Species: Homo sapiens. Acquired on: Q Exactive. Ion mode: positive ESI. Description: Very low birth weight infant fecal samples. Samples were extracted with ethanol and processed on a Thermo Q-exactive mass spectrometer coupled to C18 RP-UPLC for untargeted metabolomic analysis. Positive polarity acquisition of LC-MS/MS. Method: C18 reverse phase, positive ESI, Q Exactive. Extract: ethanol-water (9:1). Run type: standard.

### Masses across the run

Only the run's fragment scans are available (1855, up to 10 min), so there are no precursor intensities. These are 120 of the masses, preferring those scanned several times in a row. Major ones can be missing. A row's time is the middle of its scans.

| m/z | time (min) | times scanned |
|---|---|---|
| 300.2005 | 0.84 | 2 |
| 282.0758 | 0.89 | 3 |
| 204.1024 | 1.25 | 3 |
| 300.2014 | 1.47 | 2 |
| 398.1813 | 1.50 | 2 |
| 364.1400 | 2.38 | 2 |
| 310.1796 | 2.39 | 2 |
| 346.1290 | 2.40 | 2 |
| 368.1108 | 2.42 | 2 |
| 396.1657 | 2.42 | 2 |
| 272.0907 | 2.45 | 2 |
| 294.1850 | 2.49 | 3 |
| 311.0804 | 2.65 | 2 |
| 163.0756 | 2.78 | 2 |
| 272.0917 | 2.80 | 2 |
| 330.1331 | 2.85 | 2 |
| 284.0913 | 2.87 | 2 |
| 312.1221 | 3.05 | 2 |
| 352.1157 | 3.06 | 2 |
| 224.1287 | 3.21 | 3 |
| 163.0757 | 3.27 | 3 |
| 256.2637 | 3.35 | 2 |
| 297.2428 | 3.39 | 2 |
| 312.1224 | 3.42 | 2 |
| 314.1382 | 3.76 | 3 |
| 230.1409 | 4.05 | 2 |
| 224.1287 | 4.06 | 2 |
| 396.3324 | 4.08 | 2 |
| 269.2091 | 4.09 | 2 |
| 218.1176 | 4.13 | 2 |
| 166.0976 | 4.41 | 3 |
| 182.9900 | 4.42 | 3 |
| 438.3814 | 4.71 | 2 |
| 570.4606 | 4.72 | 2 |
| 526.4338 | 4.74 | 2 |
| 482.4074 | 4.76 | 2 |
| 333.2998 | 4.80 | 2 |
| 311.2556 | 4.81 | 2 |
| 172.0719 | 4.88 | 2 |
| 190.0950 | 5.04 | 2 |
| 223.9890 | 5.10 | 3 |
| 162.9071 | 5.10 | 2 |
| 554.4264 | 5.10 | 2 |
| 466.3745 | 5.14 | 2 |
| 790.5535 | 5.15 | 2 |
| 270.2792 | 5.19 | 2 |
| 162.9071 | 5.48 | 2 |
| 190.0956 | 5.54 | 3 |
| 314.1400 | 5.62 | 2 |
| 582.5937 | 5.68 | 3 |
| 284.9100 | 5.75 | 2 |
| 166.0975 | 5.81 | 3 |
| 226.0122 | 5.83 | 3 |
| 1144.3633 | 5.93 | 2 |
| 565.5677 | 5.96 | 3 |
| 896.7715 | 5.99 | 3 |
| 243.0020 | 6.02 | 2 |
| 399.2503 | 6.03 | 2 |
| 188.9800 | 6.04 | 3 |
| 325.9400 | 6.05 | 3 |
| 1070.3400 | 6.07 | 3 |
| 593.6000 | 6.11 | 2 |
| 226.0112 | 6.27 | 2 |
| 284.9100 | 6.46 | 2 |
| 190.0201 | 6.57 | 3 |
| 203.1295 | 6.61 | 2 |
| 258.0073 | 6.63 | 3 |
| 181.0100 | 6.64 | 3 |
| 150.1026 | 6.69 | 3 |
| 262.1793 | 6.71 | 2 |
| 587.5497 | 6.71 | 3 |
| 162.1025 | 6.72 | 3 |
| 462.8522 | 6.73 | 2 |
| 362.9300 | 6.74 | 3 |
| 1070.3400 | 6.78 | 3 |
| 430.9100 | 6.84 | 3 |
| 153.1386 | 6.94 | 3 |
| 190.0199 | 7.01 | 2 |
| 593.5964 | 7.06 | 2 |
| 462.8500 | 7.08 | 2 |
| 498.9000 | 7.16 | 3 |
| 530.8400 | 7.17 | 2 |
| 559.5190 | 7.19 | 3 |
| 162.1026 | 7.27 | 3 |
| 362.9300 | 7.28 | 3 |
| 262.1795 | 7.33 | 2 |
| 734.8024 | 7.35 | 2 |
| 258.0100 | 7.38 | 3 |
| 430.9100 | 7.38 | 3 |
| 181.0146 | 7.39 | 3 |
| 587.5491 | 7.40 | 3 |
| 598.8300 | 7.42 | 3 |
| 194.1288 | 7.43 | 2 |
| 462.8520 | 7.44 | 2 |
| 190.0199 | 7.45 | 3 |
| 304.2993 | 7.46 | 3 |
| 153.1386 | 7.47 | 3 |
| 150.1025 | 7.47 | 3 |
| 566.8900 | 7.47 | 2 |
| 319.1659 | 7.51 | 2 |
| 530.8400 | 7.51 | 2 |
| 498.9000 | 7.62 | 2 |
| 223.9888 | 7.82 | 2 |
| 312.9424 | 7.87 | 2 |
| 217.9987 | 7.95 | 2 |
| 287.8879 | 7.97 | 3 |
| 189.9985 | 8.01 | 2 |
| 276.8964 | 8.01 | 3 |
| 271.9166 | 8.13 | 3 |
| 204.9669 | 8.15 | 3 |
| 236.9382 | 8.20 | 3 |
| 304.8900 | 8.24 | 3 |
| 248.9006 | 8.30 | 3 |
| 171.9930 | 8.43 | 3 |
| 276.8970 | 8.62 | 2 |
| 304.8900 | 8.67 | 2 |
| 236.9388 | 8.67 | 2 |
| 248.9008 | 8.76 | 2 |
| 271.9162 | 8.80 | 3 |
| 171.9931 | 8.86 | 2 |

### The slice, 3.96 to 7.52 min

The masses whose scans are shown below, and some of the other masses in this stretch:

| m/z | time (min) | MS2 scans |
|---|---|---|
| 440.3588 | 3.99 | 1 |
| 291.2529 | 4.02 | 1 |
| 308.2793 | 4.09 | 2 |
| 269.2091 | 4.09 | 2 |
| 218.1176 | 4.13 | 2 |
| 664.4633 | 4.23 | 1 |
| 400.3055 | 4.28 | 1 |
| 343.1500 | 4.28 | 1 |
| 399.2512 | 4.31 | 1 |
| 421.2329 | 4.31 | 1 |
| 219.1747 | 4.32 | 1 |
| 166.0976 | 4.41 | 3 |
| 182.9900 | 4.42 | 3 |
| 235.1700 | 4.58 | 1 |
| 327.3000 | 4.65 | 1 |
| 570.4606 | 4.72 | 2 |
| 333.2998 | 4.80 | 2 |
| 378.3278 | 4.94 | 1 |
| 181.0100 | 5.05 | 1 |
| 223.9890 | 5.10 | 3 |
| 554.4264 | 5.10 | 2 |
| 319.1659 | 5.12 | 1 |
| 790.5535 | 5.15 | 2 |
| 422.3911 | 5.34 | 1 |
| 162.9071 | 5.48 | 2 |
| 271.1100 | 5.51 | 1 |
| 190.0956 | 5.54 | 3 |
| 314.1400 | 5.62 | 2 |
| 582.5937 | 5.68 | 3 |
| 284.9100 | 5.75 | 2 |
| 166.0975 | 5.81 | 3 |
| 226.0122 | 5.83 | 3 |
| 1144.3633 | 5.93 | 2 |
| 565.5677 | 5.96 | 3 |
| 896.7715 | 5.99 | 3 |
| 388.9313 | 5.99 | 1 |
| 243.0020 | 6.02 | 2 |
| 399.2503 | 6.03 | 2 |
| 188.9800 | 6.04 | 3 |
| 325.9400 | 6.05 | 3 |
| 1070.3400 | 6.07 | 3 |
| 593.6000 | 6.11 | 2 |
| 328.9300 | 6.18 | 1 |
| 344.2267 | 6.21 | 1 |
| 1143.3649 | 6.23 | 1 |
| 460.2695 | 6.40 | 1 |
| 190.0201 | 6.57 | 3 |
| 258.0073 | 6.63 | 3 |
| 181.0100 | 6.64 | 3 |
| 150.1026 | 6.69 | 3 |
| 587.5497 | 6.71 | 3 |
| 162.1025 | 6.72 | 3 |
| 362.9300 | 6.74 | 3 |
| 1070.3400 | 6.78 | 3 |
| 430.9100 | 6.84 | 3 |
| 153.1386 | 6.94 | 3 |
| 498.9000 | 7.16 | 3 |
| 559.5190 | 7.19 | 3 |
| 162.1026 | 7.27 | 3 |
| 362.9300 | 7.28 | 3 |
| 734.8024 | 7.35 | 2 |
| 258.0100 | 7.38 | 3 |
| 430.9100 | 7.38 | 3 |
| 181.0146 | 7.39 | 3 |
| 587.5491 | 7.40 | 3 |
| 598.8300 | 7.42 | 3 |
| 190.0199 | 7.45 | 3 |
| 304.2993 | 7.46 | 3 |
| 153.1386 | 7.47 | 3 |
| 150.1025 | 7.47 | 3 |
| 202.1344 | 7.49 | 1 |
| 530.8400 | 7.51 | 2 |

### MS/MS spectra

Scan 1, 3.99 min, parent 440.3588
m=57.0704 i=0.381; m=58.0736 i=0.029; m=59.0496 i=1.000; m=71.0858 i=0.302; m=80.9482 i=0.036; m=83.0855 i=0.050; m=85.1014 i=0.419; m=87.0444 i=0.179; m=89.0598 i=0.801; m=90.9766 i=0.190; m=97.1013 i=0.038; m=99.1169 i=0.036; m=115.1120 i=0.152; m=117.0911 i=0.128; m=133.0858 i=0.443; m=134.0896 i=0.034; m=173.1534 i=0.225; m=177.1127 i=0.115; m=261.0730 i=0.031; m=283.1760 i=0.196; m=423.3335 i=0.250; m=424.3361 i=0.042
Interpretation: Likely formula C22H46O7 ([M+NH4]+, ion C22H50NO7+). Estimated probability 0.98. Class: Organooxygen compounds.
Structure candidates for C22H46O7 [M+NH4]+, most likely first:
CCCCCCCCCCOCCOCCOCCOCCOCCOCCO, p=0.44
CC(C)CCCCCCCOCCOCCOCCOCCOCCOCCO, p=0.07
none of these, p=0.49
Peak formulas, by exact mass:
57.0704 C4H9+
59.0496 C3H7O+
71.0858 C5H11+
83.0855 C6H11+
85.1014 C6H13+
87.0444 C4H7O2+
89.0598 C4H9O2+
115.1120 C7H15O+
117.0911 C6H13O2+
133.0858 C6H13O3+
173.1534 C10H21O2+
177.1127 C8H17O4+
283.1760 C12H27O7+ (loss of C10H23N)
423.3335 C22H47O7+ (loss of NH3)

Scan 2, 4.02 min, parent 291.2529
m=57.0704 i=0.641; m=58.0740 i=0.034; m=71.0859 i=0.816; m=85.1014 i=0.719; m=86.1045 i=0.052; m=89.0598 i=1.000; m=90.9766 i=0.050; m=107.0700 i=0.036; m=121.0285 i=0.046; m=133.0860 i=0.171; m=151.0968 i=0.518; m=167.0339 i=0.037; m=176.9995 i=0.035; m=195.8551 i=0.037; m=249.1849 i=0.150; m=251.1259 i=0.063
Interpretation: Likely 2-[2-(2-decoxyethoxy)ethoxy]ethanol, CCCCCCCCCCOCCOCCOCCO or a close isomer (C16H34O4, [M+H]+). Estimated probability 0.72. Class: Organooxygen compounds.
Peak formulas, by exact mass:
57.0704 C4H9+
71.0859 C5H11+
85.1014 C6H13+
151.0968 C6H15O4+ (loss of C10H20)

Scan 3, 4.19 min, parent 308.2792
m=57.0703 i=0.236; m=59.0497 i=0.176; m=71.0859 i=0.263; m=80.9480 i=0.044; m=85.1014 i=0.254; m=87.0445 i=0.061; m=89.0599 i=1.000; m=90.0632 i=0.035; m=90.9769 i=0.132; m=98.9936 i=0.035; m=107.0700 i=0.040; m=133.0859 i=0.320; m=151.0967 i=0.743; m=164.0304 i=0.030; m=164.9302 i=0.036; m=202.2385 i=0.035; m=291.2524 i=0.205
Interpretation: Comes out with scan 2, and together they fit one molecule, C16H34O4, as [M+H]+ there and [M+NH4]+ here. So this ion is probably C16H38NO4+.
Structure candidates for C16H34O4 [M+NH4]+, most likely first:
2-[2-(2-decoxyethoxy)ethoxy]ethanol, CCCCCCCCCCOCCOCCOCCO, p=0.49
2-[2-[2-(8-methylnonoxy)ethoxy]ethoxy]ethanol, CC(C)CCCCCCCOCCOCCOCCO, p=0.14
2-[2-[2-(3-methylnonoxy)ethoxy]ethoxy]ethanol, CCCCCCC(C)CCOCCOCCOCCO, p=0.06
2-[2-[2-(7-methylnonoxy)ethoxy]ethoxy]ethanol, CCC(C)CCCCCCOCCOCCOCCO, p=0.04
none of these, p=0.27
Peak formulas, by exact mass:
57.0703 C4H9+
59.0497 C3H7O+
71.0859 C5H11+
85.1014 C6H13+
87.0445 C4H7O2+
107.0700 C4H11O3+
151.0967 C6H15O4+ (loss of C10H23N)
291.2524 C16H35O4+ (loss of NH3)

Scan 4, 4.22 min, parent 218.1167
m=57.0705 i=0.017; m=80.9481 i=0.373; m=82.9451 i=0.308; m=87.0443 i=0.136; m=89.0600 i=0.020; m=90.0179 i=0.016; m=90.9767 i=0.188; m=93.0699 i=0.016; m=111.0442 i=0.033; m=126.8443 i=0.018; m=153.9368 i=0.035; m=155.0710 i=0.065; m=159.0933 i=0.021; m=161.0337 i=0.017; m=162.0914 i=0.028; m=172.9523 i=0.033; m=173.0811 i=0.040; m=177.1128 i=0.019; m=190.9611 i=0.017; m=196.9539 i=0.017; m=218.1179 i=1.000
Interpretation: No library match. Formula: undetermined. By mass alone: 111.0442 C6H7O2+, 89.0600 C4H9O2+, 87.0443 C4H7O2+.

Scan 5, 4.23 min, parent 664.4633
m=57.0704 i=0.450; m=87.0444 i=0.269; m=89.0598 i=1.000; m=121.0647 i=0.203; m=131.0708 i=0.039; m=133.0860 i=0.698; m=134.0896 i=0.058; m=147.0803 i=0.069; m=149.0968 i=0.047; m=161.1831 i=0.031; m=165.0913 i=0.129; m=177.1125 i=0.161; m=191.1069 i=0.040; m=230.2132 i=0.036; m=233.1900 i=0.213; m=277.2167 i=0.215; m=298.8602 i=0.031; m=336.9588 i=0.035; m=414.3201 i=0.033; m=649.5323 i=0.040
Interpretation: Likely formula C34H62O11 ([M+NH4]+, ion C34H66NO11+). Estimated probability 0.97.
Structure candidates for C34H62O11 [M+NH4]+, most likely first:
Oxtoxynol-10, CC(C)(C)CC(C)(C)c1ccc(OCCOCCOCCOCCOCCOCCOCCOCCOCCOCCO)cc1, p=0.48
CCCCCCCCc1ccc(OCCOCCOCCOCCOCCOCCOCCOCCOCCOCCO)cc1, p=0.10
none of these, p=0.42
Peak formulas, by exact mass:
57.0704 C4H9+
87.0444 C4H7O2+
89.0598 C4H9O2+
121.0647 C8H9O+
133.0860 C6H13O3+
147.0803 C10H11O+
149.0968 C10H13O+
165.0913 C10H13O2+
177.1125 C8H17O4+
191.1069 C12H15O2+
233.1900 C16H25O+
277.2167 C18H29O2+

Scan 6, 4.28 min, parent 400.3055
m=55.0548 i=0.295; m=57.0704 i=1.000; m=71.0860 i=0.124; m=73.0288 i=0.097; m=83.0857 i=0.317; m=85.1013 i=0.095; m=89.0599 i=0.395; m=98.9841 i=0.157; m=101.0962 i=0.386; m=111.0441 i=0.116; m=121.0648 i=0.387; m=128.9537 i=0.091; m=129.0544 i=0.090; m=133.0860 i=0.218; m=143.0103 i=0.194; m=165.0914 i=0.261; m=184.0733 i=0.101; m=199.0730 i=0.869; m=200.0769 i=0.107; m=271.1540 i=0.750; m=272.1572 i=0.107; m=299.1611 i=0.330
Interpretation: Likely formula C22H38O5 ([M+NH4]+, ion C22H42NO5+). Estimated probability 0.99.
Structure candidates for C22H38O5 [M+NH4]+, most likely first:
Triton X-45(n=4), CC(C)(C)CC(C)(C)c1ccc(OCCOCCOCCOCCO)cc1, p=0.47
none of these, p=0.53
Peak formulas, by exact mass:
55.0548 C4H7+
57.0704 C4H9+
71.0860 C5H11+
73.0288 C3H5O2+
83.0857 C6H11+
85.1013 C6H13+
101.0962 C6H13O+
111.0441 C6H7O2+
121.0648 C8H9O+
129.0544 C6H9O3+
165.0914 C10H13O2+
271.1540 C14H23O5+ (loss of C8H19N)

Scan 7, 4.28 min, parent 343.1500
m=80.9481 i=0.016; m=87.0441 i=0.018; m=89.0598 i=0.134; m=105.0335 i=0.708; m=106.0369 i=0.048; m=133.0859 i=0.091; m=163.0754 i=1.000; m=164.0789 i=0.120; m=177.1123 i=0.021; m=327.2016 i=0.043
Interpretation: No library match. Candidate ion formulas, none certain: C15H23N2O7+ 0.65. Top candidate: [M+H]+ of C15H22N2O7. Assuming C15H23N2O7+: assigned ions: 163.0754 C10H11O2+, 133.0859 C6H13O3+, 105.0335 C7H5O+, 89.0598 C4H9O2+.

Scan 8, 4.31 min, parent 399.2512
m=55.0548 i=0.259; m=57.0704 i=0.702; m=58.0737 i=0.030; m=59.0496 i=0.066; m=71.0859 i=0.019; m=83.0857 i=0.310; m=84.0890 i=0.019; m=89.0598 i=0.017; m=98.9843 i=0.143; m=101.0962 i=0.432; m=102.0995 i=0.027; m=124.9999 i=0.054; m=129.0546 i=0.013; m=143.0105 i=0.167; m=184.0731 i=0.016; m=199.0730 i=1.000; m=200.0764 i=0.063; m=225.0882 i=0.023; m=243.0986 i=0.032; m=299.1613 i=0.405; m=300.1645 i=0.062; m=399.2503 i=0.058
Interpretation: Best structure, with high confidence: Tri(butoxyethyl)phosphate, CCCCOCCOP(=O)(OCCOCCCC)OCCOCCCC (C18H39O7P, [M+H]+). Estimated probability 0.97.
Structure candidates for C18H39O7P [M+H]+, most likely first:
Tri(butoxyethyl)phosphate, CCCCOCCOP(=O)(OCCOCCCC)OCCOCCCC, p=0.97
none of these, p=0.03
Peak formulas, by exact mass:
55.0548 C4H7+
57.0704 C4H9+ (piece *CCCC)
59.0496 C3H7O+
83.0857 C6H11+
98.9843 H4O4P+
101.0962 C6H13O+ (piece *CCOCCCC)
124.9999 C2H6O4P+
143.0105 C2H8O5P+
199.0730 C6H16O5P+
299.1613 C12H28O6P+ (piece *OP(=O)(OCCOCCCC)OCCOCCCC)
399.2503 precursor

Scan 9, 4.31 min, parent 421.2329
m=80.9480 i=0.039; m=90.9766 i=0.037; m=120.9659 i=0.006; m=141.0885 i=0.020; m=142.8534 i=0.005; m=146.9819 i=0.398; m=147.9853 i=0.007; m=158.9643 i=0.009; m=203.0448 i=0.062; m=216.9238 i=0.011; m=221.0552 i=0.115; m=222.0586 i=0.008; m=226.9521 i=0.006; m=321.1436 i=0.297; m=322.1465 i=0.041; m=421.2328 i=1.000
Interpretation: Appears at about the same time as scan 8, and together they fit one molecule, C18H39O7P, as [M+H]+ there and [M+Na]+ here. So this ion is probably C18H39NaO7P+.
Structure candidates for C18H39O7P [M+Na]+, most likely first:
Tri(butoxyethyl)phosphate, CCCCOCCOP(=O)(OCCOCCCC)OCCOCCCC, p=0.17
none of these, p=0.83
Peak formulas, by exact mass:
141.0885 C6H14NaO2+
146.9819 C2H5NaO4P+
203.0448 C6H13NaO4P+
221.0552 C6H15NaO5P+
321.1436 C12H27NaO6P+ (loss of C6H12O)
421.2328 precursor

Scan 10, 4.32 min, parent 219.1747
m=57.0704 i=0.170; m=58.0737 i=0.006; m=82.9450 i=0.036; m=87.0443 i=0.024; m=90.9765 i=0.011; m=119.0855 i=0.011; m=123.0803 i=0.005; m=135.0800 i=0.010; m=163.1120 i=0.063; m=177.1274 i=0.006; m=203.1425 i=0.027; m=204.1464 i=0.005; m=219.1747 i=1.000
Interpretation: Likely formula C15H22O ([M+H]+, ion C15H23O+). Estimated probability 0.93.
Structure candidates, most likely first:
3,5-Di-tert-butylbenzaldehyde, CC(C)(C)c1cc(C=O)cc(C(C)(C)C)c1 as [M+H]+, p=0.35
3,5-Di-tert-butyl-4-hydroxybenzyl alcohol, CC(C)(C)c1cc(CO)cc(C(C)(C)C)c1O as [M+H-H2O]+, p=0.08
none of these, p=0.57
Peak formulas, by exact mass:
57.0704 C4H9+ (loss of C11H14O)
119.0855 C9H11+ (loss of C6H12O)
135.0800 C9H11O+ (loss of C6H12)
163.1120 C11H15O+ (loss of C4H8)
203.1425 C14H19O+ (loss of CH4)
219.1747 precursor

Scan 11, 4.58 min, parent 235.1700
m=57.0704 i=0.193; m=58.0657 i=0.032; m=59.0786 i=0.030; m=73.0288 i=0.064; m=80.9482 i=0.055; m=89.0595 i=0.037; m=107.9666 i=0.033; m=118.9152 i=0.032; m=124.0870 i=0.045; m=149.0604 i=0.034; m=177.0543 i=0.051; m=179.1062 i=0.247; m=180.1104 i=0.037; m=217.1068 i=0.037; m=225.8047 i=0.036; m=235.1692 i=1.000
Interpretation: Tentatively 3,5-Ditert-butyl-4-hydroxybenzaldehyde, CC(C)(C)c1cc(C=O)cc(C(C)(C)C)c1O or a related isomer (C15H22O2, [M+H]+). Estimated probability 0.63.
Structure candidates for C15H22O2 [M+H]+, most likely first:
3,5-Ditert-butyl-4-hydroxybenzaldehyde, CC(C)(C)c1cc(C=O)cc(C(C)(C)C)c1O, p=0.43
3,5-Di-tert-butylsalicylaldehyde, CC(C)(C)c1cc(C=O)c(O)c(C(C)(C)C)c1, p=0.05
none of these, p=0.52
Peak formulas, by exact mass:
57.0704 C4H9+ (loss of C11H14O2)
73.0288 C3H5O2+ (loss of C12H18)
149.0604 C9H9O2+ (loss of C6H14)
179.1062 C11H15O2+ (loss of C4H8)
235.1692 precursor

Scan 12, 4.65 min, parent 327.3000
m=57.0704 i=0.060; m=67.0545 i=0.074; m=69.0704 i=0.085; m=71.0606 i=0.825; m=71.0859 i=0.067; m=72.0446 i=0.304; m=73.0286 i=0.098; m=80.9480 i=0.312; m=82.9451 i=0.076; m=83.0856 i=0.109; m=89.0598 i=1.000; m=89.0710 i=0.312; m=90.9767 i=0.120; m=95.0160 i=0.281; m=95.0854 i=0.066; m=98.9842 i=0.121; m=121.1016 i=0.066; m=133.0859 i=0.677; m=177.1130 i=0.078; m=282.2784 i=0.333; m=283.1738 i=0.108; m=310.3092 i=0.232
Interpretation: Ion formula probably C19H39N2O2+. Estimated probability 0.64.
Peak formulas, by exact mass:
57.0704 C4H9+
67.0545 C5H7+
69.0704 C5H9+
71.0606 C3H7N2+
71.0859 C5H11+
72.0446 C3H6NO+
73.0286 C3H5O2+
83.0856 C6H11+
89.0710 C3H9N2O+
95.0854 C7H11+
121.1016 C9H13+
282.2784 C18H36NO+ (loss of CH3NO)

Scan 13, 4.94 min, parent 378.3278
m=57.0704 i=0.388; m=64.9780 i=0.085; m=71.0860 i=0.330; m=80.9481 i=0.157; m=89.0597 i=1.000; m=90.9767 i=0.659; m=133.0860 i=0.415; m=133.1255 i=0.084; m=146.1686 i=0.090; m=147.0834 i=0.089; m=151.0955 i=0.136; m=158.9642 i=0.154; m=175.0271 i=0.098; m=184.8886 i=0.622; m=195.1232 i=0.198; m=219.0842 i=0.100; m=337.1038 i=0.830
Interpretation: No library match. Formula: undetermined. By mass alone: 133.0860 C6H13O3+, 89.0597 C4H9O2+, 71.0860 C5H11+, 57.0704 C4H9+. Possible markers: 133.0860 (polyethylene glycol unit), 89.0597 (polyethylene glycol unit).

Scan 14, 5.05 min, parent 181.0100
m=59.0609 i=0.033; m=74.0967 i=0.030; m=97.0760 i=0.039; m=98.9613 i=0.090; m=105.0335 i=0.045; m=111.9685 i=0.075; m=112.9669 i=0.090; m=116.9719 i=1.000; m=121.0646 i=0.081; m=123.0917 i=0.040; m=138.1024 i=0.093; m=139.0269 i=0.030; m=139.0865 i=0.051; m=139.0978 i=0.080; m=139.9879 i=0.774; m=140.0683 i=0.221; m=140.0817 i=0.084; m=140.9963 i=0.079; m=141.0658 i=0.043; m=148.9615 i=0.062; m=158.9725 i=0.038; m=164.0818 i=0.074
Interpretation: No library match. Formula: undetermined.

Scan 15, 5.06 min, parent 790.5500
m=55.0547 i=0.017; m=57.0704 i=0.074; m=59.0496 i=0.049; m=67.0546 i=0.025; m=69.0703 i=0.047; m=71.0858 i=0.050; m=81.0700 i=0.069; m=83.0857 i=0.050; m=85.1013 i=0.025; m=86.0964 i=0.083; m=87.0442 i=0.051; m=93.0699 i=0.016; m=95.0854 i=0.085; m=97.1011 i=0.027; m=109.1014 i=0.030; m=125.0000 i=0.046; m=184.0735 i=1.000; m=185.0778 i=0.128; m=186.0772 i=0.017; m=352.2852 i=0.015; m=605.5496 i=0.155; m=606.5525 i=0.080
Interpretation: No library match. Formula: undetermined. By mass alone: 95.0854 C7H11+, 87.0442 C4H7O2+, 86.0964 C5H12N+, 81.0700 C6H9+, 71.0858 C5H11+, 57.0704 C4H9+.

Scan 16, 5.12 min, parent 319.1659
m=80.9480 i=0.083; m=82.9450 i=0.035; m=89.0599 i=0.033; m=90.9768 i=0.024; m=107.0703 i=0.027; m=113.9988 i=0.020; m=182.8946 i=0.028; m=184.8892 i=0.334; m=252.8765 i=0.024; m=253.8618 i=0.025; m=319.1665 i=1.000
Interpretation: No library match. Formula: undetermined. By mass alone: 107.0703 C4H11O3+, 89.0599 C4H9O2+.

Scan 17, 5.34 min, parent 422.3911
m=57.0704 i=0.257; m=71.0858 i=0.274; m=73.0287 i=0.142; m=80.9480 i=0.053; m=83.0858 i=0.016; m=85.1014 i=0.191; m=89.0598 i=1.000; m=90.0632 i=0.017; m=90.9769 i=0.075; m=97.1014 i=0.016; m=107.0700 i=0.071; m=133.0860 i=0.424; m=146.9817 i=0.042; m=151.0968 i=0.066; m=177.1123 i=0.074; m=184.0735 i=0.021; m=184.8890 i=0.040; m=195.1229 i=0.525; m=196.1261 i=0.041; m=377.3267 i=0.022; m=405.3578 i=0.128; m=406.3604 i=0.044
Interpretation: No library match. Formula: undetermined. By mass alone: 151.0968 C6H15O4+, 133.0860 C6H13O3+, 107.0700 C4H11O3+, 89.0598 C4H9O2+, 85.1014 C6H13+, 73.0287 C3H5O2+, 71.0858 C5H11+, 57.0704 C4H9+. Possible markers: 133.0860 (polyethylene glycol unit), 89.0598 (polyethylene glycol unit).

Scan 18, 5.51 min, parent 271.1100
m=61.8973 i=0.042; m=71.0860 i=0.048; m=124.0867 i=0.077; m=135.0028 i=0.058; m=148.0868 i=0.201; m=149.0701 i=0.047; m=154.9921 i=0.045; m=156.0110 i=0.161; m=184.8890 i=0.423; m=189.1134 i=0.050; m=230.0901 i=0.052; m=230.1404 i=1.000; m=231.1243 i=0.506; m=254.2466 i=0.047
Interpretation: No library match. Formula: undetermined.

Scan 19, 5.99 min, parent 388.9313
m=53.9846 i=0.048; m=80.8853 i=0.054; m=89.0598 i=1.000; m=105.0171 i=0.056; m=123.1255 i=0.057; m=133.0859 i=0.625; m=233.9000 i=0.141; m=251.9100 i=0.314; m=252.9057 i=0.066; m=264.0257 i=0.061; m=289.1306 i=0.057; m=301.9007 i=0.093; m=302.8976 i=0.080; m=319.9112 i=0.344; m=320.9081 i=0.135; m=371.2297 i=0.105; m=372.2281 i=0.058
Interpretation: Reads as inorganic or metal-containing ion. Estimated probability 0.80.

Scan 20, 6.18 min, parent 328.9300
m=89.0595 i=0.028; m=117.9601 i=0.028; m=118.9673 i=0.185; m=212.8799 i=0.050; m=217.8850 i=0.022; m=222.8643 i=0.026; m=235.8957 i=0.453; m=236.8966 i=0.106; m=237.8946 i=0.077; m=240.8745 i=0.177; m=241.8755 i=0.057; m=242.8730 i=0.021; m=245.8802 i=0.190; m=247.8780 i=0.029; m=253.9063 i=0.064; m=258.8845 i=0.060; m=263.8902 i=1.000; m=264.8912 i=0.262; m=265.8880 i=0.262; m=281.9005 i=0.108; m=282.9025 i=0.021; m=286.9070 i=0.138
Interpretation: Reads as inorganic or metal-containing ion. Estimated probability 0.80.

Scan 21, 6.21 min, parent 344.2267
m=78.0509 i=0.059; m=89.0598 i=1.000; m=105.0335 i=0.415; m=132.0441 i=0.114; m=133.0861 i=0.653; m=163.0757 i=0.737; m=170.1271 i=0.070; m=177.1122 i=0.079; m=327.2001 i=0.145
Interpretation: Likely heptaethylene glycol, OCCOCCOCCOCCOCCOCCOCCO (C14H30O8, [M+NH4]+). Estimated probability 0.87. Class: Organooxygen compounds.
Structure candidates for C14H30O8 [M+NH4]+, most likely first:
heptaethylene glycol, OCCOCCOCCOCCOCCOCCOCCO, p=0.87
none of these, p=0.13
Peak formulas, by exact mass:
89.0598 C4H9O2+ (piece *CCOCCO)
105.0335 C7H5O+
133.0861 C6H13O3+ (piece *CCOCCOCCO)
163.0757 C10H11O2+
177.1122 C8H17O4+ (piece *CCOCCOCCOCCO)

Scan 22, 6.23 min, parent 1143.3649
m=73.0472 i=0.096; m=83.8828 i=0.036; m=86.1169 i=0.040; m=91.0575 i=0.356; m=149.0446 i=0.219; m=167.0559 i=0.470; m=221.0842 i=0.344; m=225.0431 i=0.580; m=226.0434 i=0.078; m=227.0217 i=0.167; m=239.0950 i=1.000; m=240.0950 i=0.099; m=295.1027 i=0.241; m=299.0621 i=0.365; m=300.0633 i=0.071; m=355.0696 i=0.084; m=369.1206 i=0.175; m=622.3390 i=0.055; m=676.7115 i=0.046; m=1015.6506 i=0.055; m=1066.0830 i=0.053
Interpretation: Reads as siloxane background ion. Estimated probability 0.95.

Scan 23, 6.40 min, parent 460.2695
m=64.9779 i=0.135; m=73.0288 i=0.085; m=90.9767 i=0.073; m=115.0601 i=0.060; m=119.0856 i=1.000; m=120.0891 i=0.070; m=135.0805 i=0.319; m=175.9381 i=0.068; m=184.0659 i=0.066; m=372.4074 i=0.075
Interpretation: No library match. Formula: undetermined. By mass alone: 135.0805 C9H11O+, 119.0856 C9H11+, 73.0288 C3H5O2+.

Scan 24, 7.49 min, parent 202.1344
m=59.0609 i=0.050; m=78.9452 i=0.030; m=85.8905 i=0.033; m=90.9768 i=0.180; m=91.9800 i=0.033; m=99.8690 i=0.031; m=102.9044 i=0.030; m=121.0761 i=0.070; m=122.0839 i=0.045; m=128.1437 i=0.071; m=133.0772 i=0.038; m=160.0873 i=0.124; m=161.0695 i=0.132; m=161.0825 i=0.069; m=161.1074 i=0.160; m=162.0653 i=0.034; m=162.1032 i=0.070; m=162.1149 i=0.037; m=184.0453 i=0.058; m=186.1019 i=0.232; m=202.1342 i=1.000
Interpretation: Ion formula probably C12H16N3+. Estimated probability 0.81.
Peak formulas, by exact mass:
59.0609 C2H7N2+ (loss of C10H9N)
121.0761 C7H9N2+ (loss of C5H7N)
122.0839 C7H10N2+•
160.0873 C9H10N3+ (loss of C3H6)
161.1074 C10H13N2+ (loss of C2H3N)
162.1032 C9H12N3+ (loss of C3H4)
162.1149 C10H14N2+•
186.1019 C11H12N3+ (loss of CH4)
202.1342 precursor

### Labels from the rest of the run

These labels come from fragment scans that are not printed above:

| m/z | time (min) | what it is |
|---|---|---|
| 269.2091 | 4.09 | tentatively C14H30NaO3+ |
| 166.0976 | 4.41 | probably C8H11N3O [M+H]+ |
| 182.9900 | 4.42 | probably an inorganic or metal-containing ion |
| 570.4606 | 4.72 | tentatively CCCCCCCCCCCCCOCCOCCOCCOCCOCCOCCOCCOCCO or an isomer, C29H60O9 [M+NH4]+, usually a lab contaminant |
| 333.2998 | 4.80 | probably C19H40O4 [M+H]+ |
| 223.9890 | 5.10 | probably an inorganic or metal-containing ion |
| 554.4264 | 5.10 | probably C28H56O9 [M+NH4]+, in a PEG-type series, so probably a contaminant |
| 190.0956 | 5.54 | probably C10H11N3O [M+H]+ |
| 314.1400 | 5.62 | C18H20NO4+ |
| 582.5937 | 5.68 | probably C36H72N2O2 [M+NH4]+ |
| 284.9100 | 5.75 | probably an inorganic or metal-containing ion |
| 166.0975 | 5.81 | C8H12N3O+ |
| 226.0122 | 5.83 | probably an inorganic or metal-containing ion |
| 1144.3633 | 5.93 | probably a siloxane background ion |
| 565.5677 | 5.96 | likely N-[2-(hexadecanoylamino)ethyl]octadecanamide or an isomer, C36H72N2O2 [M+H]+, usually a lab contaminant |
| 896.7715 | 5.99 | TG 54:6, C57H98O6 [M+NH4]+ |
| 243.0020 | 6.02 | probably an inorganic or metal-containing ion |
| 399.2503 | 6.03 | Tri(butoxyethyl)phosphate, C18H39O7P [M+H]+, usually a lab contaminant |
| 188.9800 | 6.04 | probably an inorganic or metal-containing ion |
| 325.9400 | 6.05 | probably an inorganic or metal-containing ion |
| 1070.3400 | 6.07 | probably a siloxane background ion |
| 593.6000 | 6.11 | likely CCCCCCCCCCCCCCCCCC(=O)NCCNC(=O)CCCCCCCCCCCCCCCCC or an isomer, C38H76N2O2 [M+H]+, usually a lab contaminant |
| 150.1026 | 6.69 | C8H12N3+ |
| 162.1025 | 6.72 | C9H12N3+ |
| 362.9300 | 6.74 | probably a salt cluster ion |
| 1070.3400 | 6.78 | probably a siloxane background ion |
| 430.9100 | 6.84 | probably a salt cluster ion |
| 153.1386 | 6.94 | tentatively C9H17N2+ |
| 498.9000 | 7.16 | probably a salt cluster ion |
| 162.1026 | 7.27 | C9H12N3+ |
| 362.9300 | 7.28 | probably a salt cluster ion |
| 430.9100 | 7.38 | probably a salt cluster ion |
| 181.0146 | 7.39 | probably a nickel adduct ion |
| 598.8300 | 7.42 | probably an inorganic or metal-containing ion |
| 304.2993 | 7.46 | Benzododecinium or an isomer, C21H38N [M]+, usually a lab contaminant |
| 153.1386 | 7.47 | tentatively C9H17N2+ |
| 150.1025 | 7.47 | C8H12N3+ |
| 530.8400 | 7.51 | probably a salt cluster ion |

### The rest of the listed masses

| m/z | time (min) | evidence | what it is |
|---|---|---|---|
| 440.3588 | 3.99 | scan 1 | probably C22H46O7 [M+NH4]+, in a PEG-type series, so probably a contaminant |
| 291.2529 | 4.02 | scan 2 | likely 2-[2-(2-decoxyethoxy)ethoxy]ethanol or an isomer, C16H34O4 [M+H]+, usually a lab contaminant |
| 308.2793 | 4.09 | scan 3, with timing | probably [M+NH4]+ of the molecule that gives 291.2529 (likely 2-[2-(2-decoxyethoxy)ethoxy]ethanol or an isomer), usually a lab contaminant |
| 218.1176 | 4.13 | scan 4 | unknown |
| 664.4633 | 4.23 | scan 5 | probably C34H62O11 [M+NH4]+, in a PEG-type series, so probably a contaminant |
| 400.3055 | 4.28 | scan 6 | probably C22H38O5 [M+NH4]+, in a PEG-type series, so probably a contaminant |
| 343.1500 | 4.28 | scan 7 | unknown |
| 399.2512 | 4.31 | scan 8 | Tri(butoxyethyl)phosphate, C18H39O7P [M+H]+, usually a lab contaminant |
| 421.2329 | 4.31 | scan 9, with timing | probably [M+Na]+ of the molecule that gives 399.2512 (Tri(butoxyethyl)phosphate), usually a lab contaminant |
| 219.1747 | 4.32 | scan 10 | probably C15H22O [M+H]+ |
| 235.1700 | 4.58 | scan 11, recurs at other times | tentatively 3,5-Ditert-butyl-4-hydroxybenzaldehyde or an isomer, C15H22O2 [M+H]+, usually a lab contaminant (perhaps background, or a peak's tail) |
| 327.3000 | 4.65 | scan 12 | tentatively C19H39N2O2+ |
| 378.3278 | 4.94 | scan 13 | unknown |
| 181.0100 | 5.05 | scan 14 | unknown |
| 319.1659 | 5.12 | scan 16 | unknown |
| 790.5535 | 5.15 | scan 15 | unknown |
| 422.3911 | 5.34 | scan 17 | unknown |
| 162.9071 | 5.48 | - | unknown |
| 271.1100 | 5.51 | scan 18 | unknown |
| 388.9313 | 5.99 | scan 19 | probably an inorganic or metal-containing ion |
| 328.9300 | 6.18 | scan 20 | probably an inorganic or metal-containing ion |
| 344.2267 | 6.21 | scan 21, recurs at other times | likely heptaethylene glycol, C14H30O8 [M+NH4]+, usually a lab contaminant (perhaps background, or a peak's tail) |
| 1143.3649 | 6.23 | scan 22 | probably a siloxane background ion |
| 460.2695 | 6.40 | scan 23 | unknown |
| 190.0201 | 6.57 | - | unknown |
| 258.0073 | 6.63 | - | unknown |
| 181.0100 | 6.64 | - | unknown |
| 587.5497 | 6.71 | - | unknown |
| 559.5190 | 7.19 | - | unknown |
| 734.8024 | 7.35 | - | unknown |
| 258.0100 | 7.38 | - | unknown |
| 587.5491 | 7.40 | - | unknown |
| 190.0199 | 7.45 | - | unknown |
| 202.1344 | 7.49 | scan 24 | tentatively C12H16N3+ |

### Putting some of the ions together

- At 4.02 min, 2 masses probably come from one molecule, likely 2-[2-(2-decoxyethoxy)ethoxy]ethanol or an isomer (C16H34O4), usually a lab contaminant: 291.2529 [M+H]+ and 308.2793 [M+NH4]+.
- At 4.31 min, 2 masses probably come from one molecule, Tri(butoxyethyl)phosphate (C18H39O7P), usually a lab contaminant: 399.2512 [M+H]+ and 421.2329 [M+Na]+.